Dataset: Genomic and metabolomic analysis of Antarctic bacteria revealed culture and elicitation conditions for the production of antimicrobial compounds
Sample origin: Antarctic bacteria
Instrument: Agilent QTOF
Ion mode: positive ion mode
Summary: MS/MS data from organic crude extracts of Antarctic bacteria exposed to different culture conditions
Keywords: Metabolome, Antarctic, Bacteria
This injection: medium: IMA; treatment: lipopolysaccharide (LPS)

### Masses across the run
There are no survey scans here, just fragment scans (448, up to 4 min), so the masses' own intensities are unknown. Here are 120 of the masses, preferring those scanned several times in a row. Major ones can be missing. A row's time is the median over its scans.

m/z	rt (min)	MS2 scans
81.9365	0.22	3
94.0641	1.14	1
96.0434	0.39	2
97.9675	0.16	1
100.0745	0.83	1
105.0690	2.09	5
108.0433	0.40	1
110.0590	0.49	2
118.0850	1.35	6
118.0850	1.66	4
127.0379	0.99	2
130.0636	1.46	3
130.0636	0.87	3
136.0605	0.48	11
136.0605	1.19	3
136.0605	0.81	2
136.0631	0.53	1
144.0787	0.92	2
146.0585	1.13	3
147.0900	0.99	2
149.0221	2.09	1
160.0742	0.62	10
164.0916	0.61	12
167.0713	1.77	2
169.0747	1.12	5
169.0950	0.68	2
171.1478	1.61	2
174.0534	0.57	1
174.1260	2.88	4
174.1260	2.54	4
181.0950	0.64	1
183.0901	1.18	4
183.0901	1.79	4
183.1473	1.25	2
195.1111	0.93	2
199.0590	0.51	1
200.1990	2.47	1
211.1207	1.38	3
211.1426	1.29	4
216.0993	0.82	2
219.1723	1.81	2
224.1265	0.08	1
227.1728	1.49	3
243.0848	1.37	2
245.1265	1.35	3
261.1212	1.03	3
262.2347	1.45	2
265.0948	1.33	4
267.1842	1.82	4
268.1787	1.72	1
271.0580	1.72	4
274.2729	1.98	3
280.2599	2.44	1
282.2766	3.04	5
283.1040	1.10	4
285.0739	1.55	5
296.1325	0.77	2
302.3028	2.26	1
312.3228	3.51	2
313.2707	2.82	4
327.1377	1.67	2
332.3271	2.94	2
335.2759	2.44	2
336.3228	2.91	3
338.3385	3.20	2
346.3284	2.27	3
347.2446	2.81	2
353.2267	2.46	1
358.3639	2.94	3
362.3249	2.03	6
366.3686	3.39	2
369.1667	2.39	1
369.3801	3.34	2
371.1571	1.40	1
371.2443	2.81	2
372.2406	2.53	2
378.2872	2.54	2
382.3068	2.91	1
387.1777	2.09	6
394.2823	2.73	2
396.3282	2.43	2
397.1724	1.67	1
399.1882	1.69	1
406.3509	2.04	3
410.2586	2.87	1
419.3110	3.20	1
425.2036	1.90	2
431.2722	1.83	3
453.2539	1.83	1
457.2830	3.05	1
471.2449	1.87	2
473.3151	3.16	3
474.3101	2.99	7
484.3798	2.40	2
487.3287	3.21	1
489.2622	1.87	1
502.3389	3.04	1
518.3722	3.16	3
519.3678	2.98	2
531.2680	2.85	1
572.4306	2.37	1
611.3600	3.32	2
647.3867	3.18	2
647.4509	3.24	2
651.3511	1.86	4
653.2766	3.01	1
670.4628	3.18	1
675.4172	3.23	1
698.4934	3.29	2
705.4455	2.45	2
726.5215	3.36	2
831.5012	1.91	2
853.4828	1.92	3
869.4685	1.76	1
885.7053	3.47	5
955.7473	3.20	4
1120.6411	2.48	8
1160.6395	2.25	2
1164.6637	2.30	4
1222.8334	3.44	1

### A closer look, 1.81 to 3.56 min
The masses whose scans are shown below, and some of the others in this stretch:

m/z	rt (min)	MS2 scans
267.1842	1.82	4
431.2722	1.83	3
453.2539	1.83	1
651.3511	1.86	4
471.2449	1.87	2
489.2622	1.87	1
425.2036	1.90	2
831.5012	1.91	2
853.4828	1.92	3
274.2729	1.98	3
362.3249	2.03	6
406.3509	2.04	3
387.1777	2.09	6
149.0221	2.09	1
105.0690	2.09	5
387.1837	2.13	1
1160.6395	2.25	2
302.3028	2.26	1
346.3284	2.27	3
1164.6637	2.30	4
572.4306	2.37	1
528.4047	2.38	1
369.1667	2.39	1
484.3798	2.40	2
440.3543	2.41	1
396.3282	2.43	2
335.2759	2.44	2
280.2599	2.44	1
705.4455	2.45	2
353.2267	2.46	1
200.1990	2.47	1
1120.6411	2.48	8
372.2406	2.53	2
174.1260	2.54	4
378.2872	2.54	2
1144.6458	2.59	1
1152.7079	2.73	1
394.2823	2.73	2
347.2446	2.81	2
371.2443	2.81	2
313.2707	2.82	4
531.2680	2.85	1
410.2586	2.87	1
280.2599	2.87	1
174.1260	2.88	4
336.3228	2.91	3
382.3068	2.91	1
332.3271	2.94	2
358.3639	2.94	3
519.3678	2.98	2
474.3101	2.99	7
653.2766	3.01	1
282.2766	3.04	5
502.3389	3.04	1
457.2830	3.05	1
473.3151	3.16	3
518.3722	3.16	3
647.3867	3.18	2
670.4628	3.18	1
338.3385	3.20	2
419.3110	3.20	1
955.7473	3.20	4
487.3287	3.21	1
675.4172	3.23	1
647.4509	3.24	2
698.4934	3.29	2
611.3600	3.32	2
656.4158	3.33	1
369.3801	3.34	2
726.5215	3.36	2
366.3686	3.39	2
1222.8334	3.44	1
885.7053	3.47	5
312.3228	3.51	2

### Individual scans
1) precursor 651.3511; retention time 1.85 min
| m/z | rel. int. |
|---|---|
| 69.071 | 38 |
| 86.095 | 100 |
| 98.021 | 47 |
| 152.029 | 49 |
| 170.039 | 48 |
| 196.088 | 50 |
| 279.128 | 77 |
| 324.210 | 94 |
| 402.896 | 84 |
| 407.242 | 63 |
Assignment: Fragments with one fitting formula: 86.095 C5H12N+, 69.071 C5H9+. Commonly read as 86.095 (leucine or isoleucine immonium), though other structures fit. No formula scored well. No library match.

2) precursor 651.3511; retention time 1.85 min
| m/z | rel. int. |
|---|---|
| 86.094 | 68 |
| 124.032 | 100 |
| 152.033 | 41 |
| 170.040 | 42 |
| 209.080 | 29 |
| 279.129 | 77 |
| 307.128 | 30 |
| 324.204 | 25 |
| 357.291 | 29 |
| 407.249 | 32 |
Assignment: No formula scored well. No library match.

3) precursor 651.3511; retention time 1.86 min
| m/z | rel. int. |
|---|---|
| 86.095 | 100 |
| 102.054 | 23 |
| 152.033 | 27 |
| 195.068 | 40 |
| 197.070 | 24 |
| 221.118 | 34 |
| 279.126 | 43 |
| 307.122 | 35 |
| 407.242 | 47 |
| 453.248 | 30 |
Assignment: Fragments with one fitting formula: 102.054 C4H8NO2+, 86.095 C5H12N+. Commonly read as 86.095 (leucine or isoleucine immonium), though other structures fit. No formula scored well. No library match.

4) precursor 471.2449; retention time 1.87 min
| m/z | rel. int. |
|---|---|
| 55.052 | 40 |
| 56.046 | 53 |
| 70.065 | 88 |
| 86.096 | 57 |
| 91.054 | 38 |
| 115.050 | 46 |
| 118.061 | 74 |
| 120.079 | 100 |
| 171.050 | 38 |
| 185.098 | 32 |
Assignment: Fragments with one fitting formula: 86.096 C5H12N+, 70.065 C4H8N+. Commonly read as 86.096 (leucine or isoleucine immonium), 70.065 (proline immonium), though other structures fit. No formula scored well. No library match.

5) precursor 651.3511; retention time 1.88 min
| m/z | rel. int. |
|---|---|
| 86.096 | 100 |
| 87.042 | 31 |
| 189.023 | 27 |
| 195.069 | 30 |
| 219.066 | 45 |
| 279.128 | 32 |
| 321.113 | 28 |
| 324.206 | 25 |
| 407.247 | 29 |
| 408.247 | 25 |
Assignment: Fragments with one fitting formula: 86.096 C5H12N+. Commonly read as 86.096 (leucine or isoleucine immonium), though other structures fit. No formula scored well. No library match.

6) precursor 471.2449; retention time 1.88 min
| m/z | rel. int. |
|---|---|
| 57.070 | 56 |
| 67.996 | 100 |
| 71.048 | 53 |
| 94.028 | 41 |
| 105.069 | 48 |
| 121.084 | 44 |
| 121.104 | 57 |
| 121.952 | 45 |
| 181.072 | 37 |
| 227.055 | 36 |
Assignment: Fragments with one fitting formula: 57.070 C4H9+. No formula scored well. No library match.

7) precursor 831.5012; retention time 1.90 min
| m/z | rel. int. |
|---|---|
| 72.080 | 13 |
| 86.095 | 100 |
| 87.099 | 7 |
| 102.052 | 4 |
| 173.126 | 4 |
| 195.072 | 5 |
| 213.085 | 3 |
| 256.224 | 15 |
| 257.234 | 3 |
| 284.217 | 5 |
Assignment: Fragments with one fitting formula: 86.095 C5H12N+, 72.080 C4H10N+. Commonly read as 86.095 (leucine or isoleucine immonium), though other structures fit. No formula scored well. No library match.

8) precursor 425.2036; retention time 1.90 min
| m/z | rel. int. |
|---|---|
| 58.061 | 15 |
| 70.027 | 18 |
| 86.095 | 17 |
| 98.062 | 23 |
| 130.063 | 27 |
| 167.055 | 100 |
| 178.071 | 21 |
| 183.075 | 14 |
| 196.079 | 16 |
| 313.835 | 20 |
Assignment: Fragments with one fitting formula: 86.095 C5H12N+, 70.027 C3H4NO+. Commonly read as 86.095 (leucine or isoleucine immonium), though other structures fit. No formula scored well. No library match.

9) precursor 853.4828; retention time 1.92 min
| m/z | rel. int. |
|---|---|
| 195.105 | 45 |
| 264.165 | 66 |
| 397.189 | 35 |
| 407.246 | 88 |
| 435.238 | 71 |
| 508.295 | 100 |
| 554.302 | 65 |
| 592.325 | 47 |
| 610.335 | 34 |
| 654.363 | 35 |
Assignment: No formula scored well. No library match.

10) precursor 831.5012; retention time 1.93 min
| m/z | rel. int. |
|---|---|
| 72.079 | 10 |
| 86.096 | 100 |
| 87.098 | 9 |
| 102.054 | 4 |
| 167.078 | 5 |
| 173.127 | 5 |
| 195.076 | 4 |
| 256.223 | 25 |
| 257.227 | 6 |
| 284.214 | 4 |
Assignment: Fragments with one fitting formula: 86.096 C5H12N+, 72.079 C4H10N+. Commonly read as 86.096 (leucine or isoleucine immonium), though other structures fit. No formula scored well. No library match.

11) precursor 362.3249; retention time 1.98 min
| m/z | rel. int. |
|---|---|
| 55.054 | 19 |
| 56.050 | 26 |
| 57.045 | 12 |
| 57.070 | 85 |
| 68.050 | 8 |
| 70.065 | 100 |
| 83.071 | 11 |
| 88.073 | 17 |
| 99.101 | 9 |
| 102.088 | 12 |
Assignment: C20H44NO4+; most likely C20H43NO4 as [M+H]+. No structure assigned. Confidence 0.91.
Assigned peaks:
- 70.065 C4H8N+
- 68.050 C4H6N+
- 57.070 C4H9+
- 56.050 C3H6N+
- 55.054 C4H7+
Candidates for C20H43NO4 [M+H]+, with the chance of each:
- CCCCCCCCCCCCN(CCOCCO)CCOCCO: 0.22
- CCCCCCCCCCCCOCCOCCN(CCO)CCO (in silico): 0.05
- not listed: 0.73

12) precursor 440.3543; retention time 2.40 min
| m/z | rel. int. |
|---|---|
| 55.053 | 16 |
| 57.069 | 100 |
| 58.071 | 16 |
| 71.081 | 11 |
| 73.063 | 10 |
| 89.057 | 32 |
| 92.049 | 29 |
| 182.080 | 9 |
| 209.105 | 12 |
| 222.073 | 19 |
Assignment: Tentative composition C22H50NO7+. This scan alone may not settle the call. Confidence 0.71.
Assigned peaks:
- 73.063 C4H9O+
- 57.069 C4H9+
- 55.053 C4H7+

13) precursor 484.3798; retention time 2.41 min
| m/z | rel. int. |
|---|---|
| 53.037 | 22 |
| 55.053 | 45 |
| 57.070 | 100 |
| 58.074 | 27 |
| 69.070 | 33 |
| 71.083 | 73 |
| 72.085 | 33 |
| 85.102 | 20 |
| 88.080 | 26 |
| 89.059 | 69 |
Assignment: [M+NH4]+ of C24H50O8; a weak lead is CCCCCCCCCCOCCOCCOCCOCCOCCOCCOCCO or something close to it. This scan alone may not settle the call. Confidence 0.54.
Assigned peaks:
- 89.059 C4H9O2+
- 85.102 C6H13+
- 69.070 C5H9+
- 57.070 C4H9+
- 55.053 C4H7+
- 53.037 C4H5+

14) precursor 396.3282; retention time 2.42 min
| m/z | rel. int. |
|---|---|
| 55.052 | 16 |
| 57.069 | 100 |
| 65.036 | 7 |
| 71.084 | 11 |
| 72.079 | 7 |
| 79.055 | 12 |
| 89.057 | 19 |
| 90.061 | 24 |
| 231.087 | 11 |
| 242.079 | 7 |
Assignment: C20H46NO6+; most likely C20H42O6 as [M+NH4]+. No structure assigned. Confidence 0.71. Likely class: Organooxygen compounds. This scan alone may not settle the call.
Assigned peaks:
- 79.055 C6H7+
- 71.084 C5H11+
- 57.069 C4H9+

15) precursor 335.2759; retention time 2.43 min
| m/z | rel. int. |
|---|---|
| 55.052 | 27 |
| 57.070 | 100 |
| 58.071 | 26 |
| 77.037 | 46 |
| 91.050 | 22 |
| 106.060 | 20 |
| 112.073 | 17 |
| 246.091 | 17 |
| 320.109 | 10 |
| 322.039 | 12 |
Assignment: Ion formula C18H39O5+; adduct and structure open. This scan alone may not settle the call. Some main peaks are unassigned, so the spectrum may be mixed.

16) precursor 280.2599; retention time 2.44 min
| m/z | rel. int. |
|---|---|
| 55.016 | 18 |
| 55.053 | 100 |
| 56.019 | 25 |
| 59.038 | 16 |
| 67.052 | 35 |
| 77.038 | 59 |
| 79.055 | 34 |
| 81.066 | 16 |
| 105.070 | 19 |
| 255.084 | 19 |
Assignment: Ion formula C18H34NO+; adduct and structure open. Confidence 1.00.
Assigned peaks:
- 105.070 C8H9+
- 79.055 C6H7+
- 77.038 C6H5+
- 67.052 C5H7+
- 55.053 C4H7+
- 55.016 C3H3O+

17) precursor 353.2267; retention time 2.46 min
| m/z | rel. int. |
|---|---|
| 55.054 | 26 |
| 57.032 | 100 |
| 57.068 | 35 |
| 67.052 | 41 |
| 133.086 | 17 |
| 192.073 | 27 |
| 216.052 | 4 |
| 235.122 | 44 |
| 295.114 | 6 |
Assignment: Fragments with one fitting formula: 57.068 C4H9+, 57.032 C3H5O+, 55.054 C4H7+. No formula scored well. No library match.

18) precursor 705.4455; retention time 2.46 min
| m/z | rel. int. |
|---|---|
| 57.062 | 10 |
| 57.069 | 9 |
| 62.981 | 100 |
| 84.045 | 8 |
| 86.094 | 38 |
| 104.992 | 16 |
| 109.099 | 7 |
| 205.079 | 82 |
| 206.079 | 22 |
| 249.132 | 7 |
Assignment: Fragments with one fitting formula: 84.045 C4H6NO+, 57.069 C4H9+. No formula scored well. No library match.

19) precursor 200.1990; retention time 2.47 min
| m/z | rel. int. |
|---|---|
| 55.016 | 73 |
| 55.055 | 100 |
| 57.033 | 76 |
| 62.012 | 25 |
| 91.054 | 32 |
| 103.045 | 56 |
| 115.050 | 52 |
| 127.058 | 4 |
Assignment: Tentative composition C12H26NO+. This scan alone may not settle the call. Confidence 0.84.
Assigned peaks:
- 57.033 C3H5O+
- 55.055 C4H7+
- 55.016 C3H3O+

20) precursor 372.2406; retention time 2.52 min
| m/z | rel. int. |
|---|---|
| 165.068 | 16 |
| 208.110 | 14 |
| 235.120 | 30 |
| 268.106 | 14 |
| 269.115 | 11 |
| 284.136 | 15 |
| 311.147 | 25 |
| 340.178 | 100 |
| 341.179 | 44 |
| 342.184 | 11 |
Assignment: Tentative composition C25H30N3+. Some main peaks are unassigned, so the spectrum may be mixed.

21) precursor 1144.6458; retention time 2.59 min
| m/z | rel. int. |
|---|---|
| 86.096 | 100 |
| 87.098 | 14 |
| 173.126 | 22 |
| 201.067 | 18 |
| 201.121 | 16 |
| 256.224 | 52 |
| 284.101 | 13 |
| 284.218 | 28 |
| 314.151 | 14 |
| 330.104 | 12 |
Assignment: Fragments with one fitting formula: 86.096 C5H12N+. Commonly read as 86.096 (leucine or isoleucine immonium), though other structures fit. No formula scored well. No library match.

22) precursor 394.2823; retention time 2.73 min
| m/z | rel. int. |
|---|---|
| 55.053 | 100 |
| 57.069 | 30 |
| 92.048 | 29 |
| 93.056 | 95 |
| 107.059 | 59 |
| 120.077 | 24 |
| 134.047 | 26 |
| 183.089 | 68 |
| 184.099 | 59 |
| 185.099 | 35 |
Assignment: Fragments with one fitting formula: 57.069 C4H9+, 55.053 C4H7+. No formula scored well. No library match.

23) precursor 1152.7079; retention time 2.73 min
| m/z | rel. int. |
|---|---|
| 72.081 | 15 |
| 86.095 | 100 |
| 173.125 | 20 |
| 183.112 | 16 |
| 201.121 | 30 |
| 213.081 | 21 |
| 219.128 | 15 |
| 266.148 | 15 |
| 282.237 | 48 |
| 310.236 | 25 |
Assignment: Fragments with one fitting formula: 86.095 C5H12N+, 72.081 C4H10N+. Commonly read as 86.095 (leucine or isoleucine immonium), though other structures fit. No formula scored well. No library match.

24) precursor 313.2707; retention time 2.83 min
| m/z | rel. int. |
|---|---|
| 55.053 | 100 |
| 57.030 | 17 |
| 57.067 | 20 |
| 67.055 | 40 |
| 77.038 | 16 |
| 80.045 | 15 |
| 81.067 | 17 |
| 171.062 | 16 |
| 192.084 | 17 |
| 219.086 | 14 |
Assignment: Tentative composition C19H37O3+. Confidence 0.65.
Assigned peaks:
- 77.038 C6H5+
- 67.055 C5H7+
- 55.053 C4H7+

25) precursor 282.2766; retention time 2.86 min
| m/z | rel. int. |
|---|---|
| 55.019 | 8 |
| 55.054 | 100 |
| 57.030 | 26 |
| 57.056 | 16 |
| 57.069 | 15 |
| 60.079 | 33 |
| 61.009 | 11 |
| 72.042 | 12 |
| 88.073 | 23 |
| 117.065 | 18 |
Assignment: Tentative composition C18H36NO+. Confidence 0.69.
Assigned peaks:
- 60.079 C3H10N+
- 57.069 C4H9+
- 55.054 C4H7+
- 55.019 C3H3O+

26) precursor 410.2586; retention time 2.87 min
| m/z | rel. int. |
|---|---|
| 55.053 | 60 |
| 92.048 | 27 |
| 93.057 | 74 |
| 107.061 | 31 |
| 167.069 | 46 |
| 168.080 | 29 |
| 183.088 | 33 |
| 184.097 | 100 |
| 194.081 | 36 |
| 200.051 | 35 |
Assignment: Tentative composition C25H36N3S+. Confidence 0.78.
Assigned peaks:
- 168.080 C12H10N+
- 107.061 C6H7N2+
- 92.048 C6H6N+
- 55.053 C4H7+

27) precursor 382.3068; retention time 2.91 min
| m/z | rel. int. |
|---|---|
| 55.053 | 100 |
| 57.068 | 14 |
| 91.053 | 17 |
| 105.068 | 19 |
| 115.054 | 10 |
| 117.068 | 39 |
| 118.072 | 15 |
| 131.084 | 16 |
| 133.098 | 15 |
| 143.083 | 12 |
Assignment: Fragments with one fitting formula: 115.054 C9H7+, 57.068 C4H9+, 55.053 C4H7+. No formula scored well. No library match.

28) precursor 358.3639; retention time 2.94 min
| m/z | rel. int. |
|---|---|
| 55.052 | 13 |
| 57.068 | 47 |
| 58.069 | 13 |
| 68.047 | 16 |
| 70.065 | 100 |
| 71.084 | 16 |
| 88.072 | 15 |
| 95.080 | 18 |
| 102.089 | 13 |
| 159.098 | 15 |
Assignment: Tentative composition C22H48NO2+. Some main peaks are unassigned, so the spectrum may be mixed.

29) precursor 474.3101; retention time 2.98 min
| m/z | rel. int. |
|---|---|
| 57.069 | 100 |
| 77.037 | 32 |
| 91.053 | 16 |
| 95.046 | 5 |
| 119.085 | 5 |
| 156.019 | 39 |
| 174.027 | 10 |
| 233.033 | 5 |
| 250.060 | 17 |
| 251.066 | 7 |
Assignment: Tentative composition C28H45NO3P+. Confidence 0.79. Likely class: Benzene and substituted derivatives.
Assigned peaks:
- 250.060 C12H13NO3P+
- 233.033 C12H10O3P+
- 119.085 C9H11+
- 91.053 C7H7+
- 77.037 C6H5+
- 57.069 C4H9+
Candidates for C28H44NO3P [M+H]+, with the chance of each:
- CC(C)(C)c1ccc(OP(N)(=O)Oc2ccc(C(C)(C)C)cc2C(C)(C)C)c(C(C)(C)C)c1 (in silico): 0.15
- not listed: 0.85

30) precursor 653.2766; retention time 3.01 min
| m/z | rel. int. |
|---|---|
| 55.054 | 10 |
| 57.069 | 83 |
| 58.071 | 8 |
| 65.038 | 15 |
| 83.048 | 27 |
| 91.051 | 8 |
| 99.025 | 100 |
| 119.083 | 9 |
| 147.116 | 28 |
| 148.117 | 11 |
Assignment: Fragments with one fitting formula: 57.069 C4H9+, 55.054 C4H7+. No formula scored well. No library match.

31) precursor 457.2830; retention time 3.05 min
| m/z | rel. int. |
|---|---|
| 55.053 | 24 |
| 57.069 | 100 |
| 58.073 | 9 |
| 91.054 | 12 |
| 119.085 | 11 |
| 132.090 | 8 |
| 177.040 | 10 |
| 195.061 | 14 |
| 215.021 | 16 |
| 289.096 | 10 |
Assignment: Tentative composition C28H42O3P+. This ion alone may not settle the call. Confidence 0.74.
Assigned peaks:
- 289.096 C16H18O3P+
- 119.085 C9H11+
- 91.054 C7H7+
- 57.069 C4H9+
- 55.053 C4H7+

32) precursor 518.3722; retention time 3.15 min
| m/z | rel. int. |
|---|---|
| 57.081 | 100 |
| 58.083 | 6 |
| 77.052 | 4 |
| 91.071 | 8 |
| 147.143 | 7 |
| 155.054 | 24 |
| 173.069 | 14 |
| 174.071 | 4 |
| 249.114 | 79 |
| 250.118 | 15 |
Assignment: Tentative composition C31H53NO3P+. This scan alone may not settle the call. Some main peaks are unassigned, so the spectrum may be mixed.

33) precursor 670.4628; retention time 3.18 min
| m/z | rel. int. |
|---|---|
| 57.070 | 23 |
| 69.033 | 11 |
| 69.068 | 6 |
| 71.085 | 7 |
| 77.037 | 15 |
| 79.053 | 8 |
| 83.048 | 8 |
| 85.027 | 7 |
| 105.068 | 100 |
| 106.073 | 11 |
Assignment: Tentative composition C40H64NO7+. Confidence 0.54.
Assigned peaks:
- 105.068 C8H9+
- 85.027 C4H5O2+
- 83.048 C5H7O+
- 79.053 C6H7+
- 77.037 C6H5+
- 71.085 C5H11+
- 69.033 C4H5O+
- 57.070 C4H9+
Candidates for C40H60O7 [M+NH4]+, with the chance of each:
- CCCCCCCCCCCCCCCCCC(=O)OCC(O)C1OC(c2ccc(C)cc2)OC2COC(c3ccc(C)cc3)OC21: 0.38
- not listed: 0.62

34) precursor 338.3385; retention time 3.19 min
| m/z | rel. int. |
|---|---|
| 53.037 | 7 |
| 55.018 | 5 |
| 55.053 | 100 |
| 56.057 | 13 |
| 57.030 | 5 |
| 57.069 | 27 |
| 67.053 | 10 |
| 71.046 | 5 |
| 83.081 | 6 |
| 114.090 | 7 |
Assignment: Ion formula C22H44NO+; adduct and structure open. Confidence 0.99.
Assigned peaks:
- 114.090 C6H12NO+
- 67.053 C5H7+
- 57.069 C4H9+
- 55.053 C4H7+
- 55.018 C3H3O+
- 53.037 C4H5+

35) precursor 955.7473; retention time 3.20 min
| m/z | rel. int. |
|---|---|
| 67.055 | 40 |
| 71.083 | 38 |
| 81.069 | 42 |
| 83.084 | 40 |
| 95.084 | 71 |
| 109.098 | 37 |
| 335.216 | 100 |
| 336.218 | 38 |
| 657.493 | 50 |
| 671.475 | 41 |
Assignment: Tentative composition C57H104NaO9+.
Assigned peaks:
- 335.216 C18H32NaO4+
- 83.084 C6H11+
- 81.069 C6H9+
- 67.055 C5H7+

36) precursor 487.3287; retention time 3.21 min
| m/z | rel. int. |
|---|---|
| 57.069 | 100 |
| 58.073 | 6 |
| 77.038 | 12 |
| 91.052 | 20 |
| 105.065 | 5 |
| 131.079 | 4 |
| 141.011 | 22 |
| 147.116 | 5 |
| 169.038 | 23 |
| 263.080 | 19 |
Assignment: C30H48O3P+; most likely C30H47O3P as [M+H]+. No structure assigned. Confidence 0.92.
Assigned peaks:
- 263.080 C14H16O3P+
- 147.116 C11H15+
- 91.052 C7H7+
- 77.038 C6H5+
- 57.069 C4H9+
Candidates for C30H47O3P [M+H]+, with the chance of each:
- bis(2,4-ditert-butylphenyl) ethyl phosphite, CCOP(Oc1ccc(C(C)(C)C)cc1C(C)(C)C)Oc1ccc(C(C)(C)C)cc1C(C)(C)C: 0.08
- CCP(=O)(Oc1ccc(C(C)(C)C)cc1C(C)(C)C)Oc1ccc(C(C)(C)C)cc1C(C)(C)C (in silico): 0.05
- 2-bis(2,4-ditert-butylphenoxy)phosphanylethanol, CC(C)(C)c1ccc(OP(CCO)Oc2ccc(C(C)(C)C)cc2C(C)(C)C)c(C(C)(C)C)c1: 0.04
- not listed: 0.83

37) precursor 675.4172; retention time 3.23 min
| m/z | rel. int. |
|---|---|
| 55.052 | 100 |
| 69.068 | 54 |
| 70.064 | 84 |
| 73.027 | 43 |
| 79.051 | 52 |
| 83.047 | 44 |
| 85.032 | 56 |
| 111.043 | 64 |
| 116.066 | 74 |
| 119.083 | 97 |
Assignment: Fragments with one fitting formula: 73.027 C3H5O2+, 70.064 C4H8N+, 69.068 C5H9+. Commonly read as 70.064 (proline immonium), though other structures fit. No formula scored well. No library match.

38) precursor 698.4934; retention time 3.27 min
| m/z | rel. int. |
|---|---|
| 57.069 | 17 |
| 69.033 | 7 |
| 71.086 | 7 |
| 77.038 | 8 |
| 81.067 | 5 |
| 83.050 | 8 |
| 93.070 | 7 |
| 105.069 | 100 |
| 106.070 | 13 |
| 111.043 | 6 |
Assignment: Fragments with one fitting formula: 93.070 C7H9+, 71.086 C5H11+, 57.069 C4H9+. Ranked ion formulas (unconfirmed): C42H68NO7+, score 0.21. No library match.

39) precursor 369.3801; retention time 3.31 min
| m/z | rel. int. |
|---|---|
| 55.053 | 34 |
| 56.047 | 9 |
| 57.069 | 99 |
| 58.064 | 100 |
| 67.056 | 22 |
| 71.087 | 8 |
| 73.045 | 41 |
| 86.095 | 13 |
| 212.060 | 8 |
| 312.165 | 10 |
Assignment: [M+H]+ of C23H48N2O; a weak lead is Stearamidopropyl dimethylamine, CCCCCCCCCCCCCCCCCC(=O)NCCCN(C)C or something close to it. Confidence 0.64.
Assigned peaks:
- 86.095 C5H12N+
- 71.087 C5H11+
- 67.056 C5H7+
- 58.064 C3H8N+
- 57.069 C4H9+
- 55.053 C4H7+

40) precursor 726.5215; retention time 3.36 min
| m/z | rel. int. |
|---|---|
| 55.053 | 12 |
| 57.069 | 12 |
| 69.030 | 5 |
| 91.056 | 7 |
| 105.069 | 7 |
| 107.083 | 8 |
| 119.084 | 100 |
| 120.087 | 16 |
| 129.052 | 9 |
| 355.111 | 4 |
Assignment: Fragments with one fitting formula: 57.069 C4H9+, 55.053 C4H7+. No formula scored well. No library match.

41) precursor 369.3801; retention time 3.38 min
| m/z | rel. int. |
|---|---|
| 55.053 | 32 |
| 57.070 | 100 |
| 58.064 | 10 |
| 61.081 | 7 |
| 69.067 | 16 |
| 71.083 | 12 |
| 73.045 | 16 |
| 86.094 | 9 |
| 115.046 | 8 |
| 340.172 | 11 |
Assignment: Fragments with one fitting formula: 58.064 C3H8N+, 57.070 C4H9+, 55.053 C4H7+. Ranked ion formulas (unconfirmed): C23H49N2O+, score 0.13. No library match.

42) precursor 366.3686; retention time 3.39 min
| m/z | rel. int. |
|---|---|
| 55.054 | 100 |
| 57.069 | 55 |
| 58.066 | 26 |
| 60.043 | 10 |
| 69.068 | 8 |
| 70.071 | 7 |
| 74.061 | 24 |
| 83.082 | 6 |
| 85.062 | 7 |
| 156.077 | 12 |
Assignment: Fragments with one fitting formula: 74.061 C3H8NO+, 60.043 C2H6NO+, 58.066 C3H8N+, 57.069 C4H9+, 55.054 C4H7+. Ranked ion formulas (unconfirmed): C24H48NO+, score 0.45. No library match.

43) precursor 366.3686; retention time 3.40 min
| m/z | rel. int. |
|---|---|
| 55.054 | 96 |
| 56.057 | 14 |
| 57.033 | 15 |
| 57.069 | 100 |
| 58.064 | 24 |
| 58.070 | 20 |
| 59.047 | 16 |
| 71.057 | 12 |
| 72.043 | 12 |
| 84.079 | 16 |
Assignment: Fragments with one fitting formula: 84.079 C5H10N+, 72.043 C3H6NO+, 58.064 C3H8N+, 57.069 C4H9+, 57.033 C3H5O+, 55.054 C4H7+. Commonly read as 84.079 (lysine or pipecolate immonium), though other structures fit. Ranked ion formulas (unconfirmed): C24H48NO+, score 0.45. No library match.

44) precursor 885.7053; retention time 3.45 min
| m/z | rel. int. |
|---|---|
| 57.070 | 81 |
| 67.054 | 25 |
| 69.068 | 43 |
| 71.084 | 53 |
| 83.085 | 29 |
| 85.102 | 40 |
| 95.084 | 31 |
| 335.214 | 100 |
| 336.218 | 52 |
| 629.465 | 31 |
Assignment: Fragments with one fitting formula: 85.102 C6H13+, 83.085 C6H11+, 71.084 C5H11+, 67.054 C5H7+, 57.070 C4H9+. No formula scored well. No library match.

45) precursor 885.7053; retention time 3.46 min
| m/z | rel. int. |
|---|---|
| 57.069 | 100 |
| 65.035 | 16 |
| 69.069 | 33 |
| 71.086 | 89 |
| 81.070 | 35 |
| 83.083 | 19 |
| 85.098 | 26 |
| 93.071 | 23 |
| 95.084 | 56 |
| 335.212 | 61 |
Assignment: Fragments with one fitting formula: 93.071 C7H9+, 81.070 C6H9+, 71.086 C5H11+, 69.069 C5H9+, 57.069 C4H9+. No formula scored well. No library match.

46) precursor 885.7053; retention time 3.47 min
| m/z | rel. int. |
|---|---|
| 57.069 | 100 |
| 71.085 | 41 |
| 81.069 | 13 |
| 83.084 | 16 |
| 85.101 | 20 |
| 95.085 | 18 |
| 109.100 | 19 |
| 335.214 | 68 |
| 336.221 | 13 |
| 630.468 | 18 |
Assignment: Fragments with one fitting formula: 95.085 C7H11+, 85.101 C6H13+, 83.084 C6H11+, 71.085 C5H11+, 57.069 C4H9+. No formula scored well. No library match.

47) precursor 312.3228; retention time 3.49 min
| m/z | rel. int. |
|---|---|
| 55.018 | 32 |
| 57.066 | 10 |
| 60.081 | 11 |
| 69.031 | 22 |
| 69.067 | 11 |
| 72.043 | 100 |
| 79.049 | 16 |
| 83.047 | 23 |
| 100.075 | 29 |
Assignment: C20H42NO+; most likely C20H41NO as [M+H]+. No structure assigned. Confidence 0.89.
Assigned peaks:
- 100.075 C5H10NO+
- 72.043 C3H6NO+
- 60.081 C3H10N+
- 55.018 C3H3O+

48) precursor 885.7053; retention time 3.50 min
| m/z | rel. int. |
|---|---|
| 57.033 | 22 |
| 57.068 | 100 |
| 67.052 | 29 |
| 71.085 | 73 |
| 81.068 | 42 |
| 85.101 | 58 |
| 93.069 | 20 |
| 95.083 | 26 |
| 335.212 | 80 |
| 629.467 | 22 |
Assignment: Fragments with one fitting formula: 85.101 C6H13+, 71.085 C5H11+, 57.068 C4H9+, 57.033 C3H5O+. No formula scored well. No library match.

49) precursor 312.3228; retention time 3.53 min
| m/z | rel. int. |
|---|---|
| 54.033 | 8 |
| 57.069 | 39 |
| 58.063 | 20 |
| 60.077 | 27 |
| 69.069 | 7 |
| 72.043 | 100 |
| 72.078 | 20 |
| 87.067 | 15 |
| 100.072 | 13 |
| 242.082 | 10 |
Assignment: Tentative composition C20H42NO+. Confidence 0.65.
Assigned peaks:
- 72.043 C3H6NO+
- 69.069 C5H9+
- 57.069 C4H9+
- 54.033 C3H4N+

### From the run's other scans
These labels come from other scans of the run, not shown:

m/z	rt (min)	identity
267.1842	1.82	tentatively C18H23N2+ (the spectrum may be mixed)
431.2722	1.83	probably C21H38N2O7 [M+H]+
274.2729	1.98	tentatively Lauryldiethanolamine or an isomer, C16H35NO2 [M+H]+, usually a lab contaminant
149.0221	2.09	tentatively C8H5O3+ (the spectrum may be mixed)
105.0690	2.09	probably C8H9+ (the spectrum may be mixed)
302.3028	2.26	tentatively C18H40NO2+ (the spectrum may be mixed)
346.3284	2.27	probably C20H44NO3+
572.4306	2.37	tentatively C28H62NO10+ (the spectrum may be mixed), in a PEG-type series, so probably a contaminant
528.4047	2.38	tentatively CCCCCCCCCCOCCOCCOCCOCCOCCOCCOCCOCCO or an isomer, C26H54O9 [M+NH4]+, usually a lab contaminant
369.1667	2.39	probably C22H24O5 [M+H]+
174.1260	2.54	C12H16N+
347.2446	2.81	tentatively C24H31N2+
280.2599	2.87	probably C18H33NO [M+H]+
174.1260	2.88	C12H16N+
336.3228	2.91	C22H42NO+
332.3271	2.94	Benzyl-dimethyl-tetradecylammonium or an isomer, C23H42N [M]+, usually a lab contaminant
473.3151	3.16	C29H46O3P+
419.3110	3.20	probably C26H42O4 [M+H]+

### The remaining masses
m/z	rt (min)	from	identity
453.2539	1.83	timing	probably [M+Na]+ of the molecule that gives 431.2722 (C21H38N2O7)
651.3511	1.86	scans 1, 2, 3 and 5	no label
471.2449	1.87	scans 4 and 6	no label
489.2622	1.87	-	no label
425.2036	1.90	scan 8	no label
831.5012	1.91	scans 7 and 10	no label
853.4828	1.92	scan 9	no label
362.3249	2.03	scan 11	probably C20H43NO4 [M+H]+
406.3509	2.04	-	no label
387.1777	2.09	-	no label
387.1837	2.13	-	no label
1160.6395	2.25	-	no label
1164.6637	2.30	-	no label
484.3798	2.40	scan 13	tentatively CCCCCCCCCCOCCOCCOCCOCCOCCOCCOCCO or an isomer, C24H50O8 [M+NH4]+, usually a lab contaminant
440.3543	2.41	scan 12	tentatively C22H50NO7+, in a PEG-type series, so probably a contaminant
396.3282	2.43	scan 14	probably C20H42O6 [M+NH4]+, in a PEG-type series, so probably a contaminant
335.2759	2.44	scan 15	probably C18H39O5+ (the spectrum may be mixed)
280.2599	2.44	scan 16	C18H34NO+
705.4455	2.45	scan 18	no label
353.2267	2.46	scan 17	no label
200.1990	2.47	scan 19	tentatively C12H26NO+
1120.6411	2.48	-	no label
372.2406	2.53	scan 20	tentatively C25H30N3+ (the spectrum may be mixed)
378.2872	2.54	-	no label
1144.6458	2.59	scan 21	no label
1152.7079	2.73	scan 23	no label
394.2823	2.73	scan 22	no label
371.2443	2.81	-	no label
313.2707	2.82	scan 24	tentatively C19H37O3+
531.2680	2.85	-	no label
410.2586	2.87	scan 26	tentatively C25H36N3S+
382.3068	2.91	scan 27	no label
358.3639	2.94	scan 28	tentatively C22H48NO2+ (the spectrum may be mixed)
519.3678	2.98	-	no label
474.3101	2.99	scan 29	tentatively C28H45NO3P+
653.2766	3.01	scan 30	no label
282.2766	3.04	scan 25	tentatively C18H36NO+
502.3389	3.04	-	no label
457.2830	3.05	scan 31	tentatively C28H42O3P+
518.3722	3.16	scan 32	tentatively C31H53NO3P+ (the spectrum may be mixed)
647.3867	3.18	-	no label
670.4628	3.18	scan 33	tentatively C40H64NO7+
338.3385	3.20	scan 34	C22H44NO+
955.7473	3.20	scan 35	tentatively C57H104NaO9+
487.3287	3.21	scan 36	probably C30H47O3P [M+H]+
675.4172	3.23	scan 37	no label
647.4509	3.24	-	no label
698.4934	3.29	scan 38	no label
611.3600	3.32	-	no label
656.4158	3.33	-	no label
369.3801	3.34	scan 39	tentatively Stearamidopropyl dimethylamine or an isomer, C23H48N2O [M+H]+, usually a lab contaminant
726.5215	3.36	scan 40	no label
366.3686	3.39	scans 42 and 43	no label
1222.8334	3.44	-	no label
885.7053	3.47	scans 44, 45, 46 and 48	no label
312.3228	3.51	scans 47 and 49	probably C20H41NO [M+H]+

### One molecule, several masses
- At 1.83 min, 2 masses probably come from one molecule, C21H38N2O7: 431.2722 [M+H]+ and 453.2539 [M+Na]+.